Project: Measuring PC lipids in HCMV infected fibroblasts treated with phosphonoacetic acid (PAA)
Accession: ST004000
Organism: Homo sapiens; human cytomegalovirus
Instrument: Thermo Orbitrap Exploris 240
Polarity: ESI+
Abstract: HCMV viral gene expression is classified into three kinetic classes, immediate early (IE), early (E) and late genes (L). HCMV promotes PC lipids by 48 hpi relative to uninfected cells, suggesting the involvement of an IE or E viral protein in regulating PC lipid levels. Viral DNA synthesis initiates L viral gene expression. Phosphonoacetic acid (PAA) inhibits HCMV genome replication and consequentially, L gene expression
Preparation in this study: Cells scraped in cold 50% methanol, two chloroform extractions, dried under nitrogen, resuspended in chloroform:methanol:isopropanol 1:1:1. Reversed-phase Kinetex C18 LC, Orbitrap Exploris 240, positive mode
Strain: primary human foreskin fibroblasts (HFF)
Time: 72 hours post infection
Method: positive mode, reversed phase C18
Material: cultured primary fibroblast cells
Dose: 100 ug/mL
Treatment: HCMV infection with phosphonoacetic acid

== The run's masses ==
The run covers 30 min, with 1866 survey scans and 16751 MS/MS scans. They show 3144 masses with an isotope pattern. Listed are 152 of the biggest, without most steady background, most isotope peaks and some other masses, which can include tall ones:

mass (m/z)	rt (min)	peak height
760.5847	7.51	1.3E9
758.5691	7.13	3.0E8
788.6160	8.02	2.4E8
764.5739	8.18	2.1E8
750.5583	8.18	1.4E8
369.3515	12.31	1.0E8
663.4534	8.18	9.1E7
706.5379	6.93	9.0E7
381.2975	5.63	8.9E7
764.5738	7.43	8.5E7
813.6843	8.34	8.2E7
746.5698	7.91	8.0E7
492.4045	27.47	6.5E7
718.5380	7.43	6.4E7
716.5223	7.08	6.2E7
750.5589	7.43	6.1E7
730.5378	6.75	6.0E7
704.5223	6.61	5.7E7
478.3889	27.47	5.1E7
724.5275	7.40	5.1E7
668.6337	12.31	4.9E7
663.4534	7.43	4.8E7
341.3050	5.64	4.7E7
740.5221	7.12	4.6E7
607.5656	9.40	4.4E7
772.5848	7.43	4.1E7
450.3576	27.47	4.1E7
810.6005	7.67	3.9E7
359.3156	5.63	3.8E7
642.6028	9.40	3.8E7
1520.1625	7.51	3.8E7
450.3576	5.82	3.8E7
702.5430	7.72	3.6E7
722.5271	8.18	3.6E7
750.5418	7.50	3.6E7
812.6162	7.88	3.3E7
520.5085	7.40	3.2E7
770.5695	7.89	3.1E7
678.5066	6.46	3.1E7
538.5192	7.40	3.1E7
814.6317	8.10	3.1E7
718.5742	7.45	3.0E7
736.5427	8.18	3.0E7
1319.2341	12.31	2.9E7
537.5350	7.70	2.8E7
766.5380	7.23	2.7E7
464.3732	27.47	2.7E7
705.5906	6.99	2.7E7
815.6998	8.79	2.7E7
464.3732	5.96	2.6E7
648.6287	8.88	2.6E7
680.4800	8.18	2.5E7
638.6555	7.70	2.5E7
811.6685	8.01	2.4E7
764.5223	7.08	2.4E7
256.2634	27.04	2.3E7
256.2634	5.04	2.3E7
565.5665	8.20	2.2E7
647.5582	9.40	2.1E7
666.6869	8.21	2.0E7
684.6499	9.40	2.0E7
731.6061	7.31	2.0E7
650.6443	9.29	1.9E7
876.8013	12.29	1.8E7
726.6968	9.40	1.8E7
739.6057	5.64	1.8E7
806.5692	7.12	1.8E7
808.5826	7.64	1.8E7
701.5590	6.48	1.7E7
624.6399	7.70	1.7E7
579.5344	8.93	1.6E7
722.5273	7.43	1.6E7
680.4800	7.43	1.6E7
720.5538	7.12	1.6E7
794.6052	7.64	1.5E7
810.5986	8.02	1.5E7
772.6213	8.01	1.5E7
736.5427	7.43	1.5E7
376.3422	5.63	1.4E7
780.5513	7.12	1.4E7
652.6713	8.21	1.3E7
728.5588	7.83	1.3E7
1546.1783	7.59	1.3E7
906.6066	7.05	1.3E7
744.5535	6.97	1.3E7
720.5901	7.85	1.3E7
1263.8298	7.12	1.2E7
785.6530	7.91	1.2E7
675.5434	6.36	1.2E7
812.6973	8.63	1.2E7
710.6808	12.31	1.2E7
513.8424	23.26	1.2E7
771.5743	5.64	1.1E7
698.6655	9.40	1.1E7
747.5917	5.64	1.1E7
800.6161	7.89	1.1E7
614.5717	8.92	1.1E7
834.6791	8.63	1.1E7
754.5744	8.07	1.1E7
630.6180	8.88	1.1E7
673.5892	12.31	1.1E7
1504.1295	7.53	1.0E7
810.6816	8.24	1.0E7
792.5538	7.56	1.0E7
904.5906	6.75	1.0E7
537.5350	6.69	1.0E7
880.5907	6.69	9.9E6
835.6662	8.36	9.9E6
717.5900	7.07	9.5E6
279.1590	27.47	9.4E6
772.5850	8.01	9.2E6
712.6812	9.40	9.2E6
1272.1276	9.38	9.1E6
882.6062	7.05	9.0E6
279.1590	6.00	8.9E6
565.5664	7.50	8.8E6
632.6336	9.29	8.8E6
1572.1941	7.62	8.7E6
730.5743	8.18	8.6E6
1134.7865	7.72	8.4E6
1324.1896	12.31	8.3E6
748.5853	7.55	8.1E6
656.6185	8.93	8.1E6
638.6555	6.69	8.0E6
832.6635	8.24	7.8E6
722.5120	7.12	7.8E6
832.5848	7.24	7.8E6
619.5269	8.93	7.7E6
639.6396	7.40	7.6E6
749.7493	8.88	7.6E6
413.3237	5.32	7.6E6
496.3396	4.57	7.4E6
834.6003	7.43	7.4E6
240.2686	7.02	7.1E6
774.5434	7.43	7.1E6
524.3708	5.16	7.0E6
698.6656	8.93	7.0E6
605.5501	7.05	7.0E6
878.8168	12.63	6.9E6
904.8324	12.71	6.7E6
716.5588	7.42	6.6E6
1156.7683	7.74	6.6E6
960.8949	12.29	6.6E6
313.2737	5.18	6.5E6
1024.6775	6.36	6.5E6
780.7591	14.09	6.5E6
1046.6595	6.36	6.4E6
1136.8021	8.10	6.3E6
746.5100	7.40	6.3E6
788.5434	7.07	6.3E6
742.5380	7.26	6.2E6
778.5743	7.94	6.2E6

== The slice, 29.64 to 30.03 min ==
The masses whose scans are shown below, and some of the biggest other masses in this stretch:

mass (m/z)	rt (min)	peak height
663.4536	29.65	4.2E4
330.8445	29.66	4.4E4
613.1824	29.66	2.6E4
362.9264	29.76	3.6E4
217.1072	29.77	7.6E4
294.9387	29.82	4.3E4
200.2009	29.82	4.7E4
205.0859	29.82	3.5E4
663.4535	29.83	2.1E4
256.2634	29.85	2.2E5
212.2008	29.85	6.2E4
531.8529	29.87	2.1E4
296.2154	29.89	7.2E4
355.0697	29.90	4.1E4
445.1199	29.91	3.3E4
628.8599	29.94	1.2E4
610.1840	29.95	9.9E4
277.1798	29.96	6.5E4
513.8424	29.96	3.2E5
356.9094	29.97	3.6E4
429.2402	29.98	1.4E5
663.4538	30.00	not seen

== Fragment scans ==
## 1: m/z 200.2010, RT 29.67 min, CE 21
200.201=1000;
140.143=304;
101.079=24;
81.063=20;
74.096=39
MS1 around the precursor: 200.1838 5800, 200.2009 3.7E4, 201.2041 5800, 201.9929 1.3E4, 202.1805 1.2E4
Ion formula C12H26NO+; adduct and structure open. Confidence 0.98.
Annotated peaks: 74.096 C4H12N+; 140.143 C9H18N+ (C3H8O lost); 200.201 C12H26NO+ precursor

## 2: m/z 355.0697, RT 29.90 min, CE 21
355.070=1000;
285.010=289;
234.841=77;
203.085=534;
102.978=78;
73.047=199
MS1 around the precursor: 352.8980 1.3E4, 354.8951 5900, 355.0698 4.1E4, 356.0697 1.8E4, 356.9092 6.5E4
Reads as siloxane background ion. A better scan would help confirm this. Confidence 0.93.

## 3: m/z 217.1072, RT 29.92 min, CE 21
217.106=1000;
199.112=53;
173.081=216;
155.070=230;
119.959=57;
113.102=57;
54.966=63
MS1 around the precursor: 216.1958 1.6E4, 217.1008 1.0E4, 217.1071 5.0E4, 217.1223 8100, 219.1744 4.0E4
Candidate ion formulas, none certain: C10H17O5+, score 0.19.

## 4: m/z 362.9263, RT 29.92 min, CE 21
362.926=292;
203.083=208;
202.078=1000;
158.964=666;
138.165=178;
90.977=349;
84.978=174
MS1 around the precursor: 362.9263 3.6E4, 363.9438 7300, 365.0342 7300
Reads as salt cluster ion. Confidence 0.86.

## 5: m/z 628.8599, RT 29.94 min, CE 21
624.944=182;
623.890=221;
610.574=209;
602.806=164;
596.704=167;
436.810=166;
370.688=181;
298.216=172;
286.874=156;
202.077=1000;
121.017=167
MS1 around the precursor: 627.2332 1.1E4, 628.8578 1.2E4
Reads as inorganic or metal-containing ion. Confidence 0.65.

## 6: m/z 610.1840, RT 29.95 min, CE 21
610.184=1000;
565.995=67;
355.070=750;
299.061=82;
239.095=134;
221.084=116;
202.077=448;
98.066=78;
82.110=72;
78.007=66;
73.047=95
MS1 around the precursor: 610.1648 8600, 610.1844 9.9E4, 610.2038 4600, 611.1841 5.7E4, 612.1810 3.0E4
Reads as siloxane background ion. Confidence 0.95.

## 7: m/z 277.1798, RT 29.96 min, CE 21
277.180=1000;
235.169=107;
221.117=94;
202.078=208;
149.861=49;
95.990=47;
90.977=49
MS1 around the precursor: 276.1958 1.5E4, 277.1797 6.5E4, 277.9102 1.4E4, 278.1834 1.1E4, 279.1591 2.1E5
Best ion formula, uncertain: C17H25O3+. A better scan would help confirm this.

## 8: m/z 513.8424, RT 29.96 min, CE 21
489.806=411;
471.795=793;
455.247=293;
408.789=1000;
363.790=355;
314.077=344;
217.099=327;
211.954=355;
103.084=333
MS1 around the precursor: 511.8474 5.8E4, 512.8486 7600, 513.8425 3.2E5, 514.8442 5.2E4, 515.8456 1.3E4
Reads as inorganic or metal-containing ion. Confidence 0.65.

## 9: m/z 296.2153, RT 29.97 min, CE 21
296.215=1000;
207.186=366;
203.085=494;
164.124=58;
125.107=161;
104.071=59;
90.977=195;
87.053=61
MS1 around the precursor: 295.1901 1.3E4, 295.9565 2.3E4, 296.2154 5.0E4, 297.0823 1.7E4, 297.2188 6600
No annotation.

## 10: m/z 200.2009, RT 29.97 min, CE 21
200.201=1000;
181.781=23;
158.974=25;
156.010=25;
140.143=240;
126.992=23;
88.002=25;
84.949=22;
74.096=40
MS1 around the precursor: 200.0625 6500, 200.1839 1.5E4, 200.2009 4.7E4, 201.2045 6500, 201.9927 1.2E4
C12H26NO+; most likely C12H25NO as [M+H]+. No structure assigned. A better scan would help confirm this. Confidence 0.76.
Annotated peaks: 74.096 C4H12N+; 140.143 C9H18N+ (C3H8O lost); 200.201 C12H26NO+ precursor

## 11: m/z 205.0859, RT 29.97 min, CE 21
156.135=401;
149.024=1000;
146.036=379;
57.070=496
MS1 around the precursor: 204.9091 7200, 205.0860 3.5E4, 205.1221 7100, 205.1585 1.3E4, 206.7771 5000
Ion formula C12H13O3+; adduct and structure open. Confidence 1.00.
Annotated peaks: 57.070 C4H9+; 146.036 C9H6O2+•; 149.024 C8H5O3+ (C4H8 lost)

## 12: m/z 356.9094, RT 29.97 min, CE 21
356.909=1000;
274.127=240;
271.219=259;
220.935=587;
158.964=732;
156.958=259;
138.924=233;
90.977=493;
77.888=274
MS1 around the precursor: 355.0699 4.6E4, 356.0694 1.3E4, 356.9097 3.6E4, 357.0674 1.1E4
Reads as inorganic or metal-containing ion. Confidence 0.80.

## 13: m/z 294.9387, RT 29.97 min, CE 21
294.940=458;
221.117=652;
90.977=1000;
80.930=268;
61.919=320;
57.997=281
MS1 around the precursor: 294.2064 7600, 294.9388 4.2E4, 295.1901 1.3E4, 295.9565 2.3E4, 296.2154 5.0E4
Reads as salt cluster ion. Confidence 0.65.

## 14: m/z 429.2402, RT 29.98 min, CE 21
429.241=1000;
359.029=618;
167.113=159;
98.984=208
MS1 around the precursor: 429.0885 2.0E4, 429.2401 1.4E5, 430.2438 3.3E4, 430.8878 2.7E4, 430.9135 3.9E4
Reads as siloxane background ion. A better scan would help confirm this. Confidence 0.93.

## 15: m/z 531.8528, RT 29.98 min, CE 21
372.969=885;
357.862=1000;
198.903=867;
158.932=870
Reads as inorganic or metal-containing ion. Confidence 0.65.

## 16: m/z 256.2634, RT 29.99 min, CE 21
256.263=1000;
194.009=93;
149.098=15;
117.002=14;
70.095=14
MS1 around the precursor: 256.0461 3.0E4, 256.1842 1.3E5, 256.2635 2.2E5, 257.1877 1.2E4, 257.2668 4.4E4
Best ion formula, uncertain: C16H34NO+.

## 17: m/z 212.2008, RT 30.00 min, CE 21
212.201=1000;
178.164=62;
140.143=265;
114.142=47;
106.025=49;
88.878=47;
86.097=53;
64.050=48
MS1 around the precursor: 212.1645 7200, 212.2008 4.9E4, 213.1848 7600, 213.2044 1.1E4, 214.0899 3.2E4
Best ion formula, uncertain: C13H26NO+. Confidence 0.72.
Annotated peaks: 86.097 C5H12N+; 140.143 C9H18N+ (C4H8O lost); 212.201 C13H26NO+ precursor

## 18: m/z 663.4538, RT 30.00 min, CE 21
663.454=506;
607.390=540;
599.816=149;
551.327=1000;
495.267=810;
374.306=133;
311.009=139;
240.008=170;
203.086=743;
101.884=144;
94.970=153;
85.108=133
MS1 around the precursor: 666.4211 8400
Ion formula C42H64O4P+; adduct and structure open. Confidence 0.95.
Annotated peaks: 203.086 C16H11+; 495.267 C30H40O4P+; 607.390 C38H56O4P+ (C4H8 lost); 663.454 C42H64O4P+ precursor

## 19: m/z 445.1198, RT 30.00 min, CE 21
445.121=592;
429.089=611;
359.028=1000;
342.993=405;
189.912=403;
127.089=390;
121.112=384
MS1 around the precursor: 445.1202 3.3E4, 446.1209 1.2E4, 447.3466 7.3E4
Reads as siloxane background ion. A better scan would help confirm this. Confidence 0.93.

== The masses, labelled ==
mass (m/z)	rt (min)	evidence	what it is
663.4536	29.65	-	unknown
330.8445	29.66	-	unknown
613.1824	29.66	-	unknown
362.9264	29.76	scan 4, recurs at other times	probably a salt cluster ion (perhaps background, or a peak's tail)
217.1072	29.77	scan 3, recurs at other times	unknown (perhaps background, or a peak's tail)
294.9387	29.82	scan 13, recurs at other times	probably a salt cluster ion (perhaps background, or a peak's tail)
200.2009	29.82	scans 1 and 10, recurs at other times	probably C12H25NO [M+H]+ (perhaps background, or a peak's tail)
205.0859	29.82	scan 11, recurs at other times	C12H13O3+ (perhaps background, or a peak's tail)
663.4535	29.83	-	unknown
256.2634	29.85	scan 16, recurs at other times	tentatively C16H34NO+ (perhaps background, or a peak's tail)
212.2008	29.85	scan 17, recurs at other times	tentatively C13H26NO+ (perhaps background, or a peak's tail)
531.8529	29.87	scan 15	probably an inorganic or metal-containing ion
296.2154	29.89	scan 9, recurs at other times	unknown (perhaps background, or a peak's tail)
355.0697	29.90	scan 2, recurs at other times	probably a siloxane background ion (perhaps background, or a peak's tail)
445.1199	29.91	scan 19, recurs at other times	probably a siloxane background ion (perhaps background, or a peak's tail)
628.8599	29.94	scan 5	probably an inorganic or metal-containing ion
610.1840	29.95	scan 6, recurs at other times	probably a siloxane background ion (perhaps background, or a peak's tail)
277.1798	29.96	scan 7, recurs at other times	tentatively C17H25O3+ (perhaps background, or a peak's tail)
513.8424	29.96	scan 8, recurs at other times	probably an inorganic or metal-containing ion (perhaps background, or a peak's tail)
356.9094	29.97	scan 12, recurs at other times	probably an inorganic or metal-containing ion (perhaps background, or a peak's tail)
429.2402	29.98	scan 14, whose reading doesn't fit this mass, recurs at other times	unknown (perhaps background, or a peak's tail)
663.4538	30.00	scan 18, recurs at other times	C42H64O4P+ (not in the survey scan, so doubtful) (perhaps background, or a peak's tail)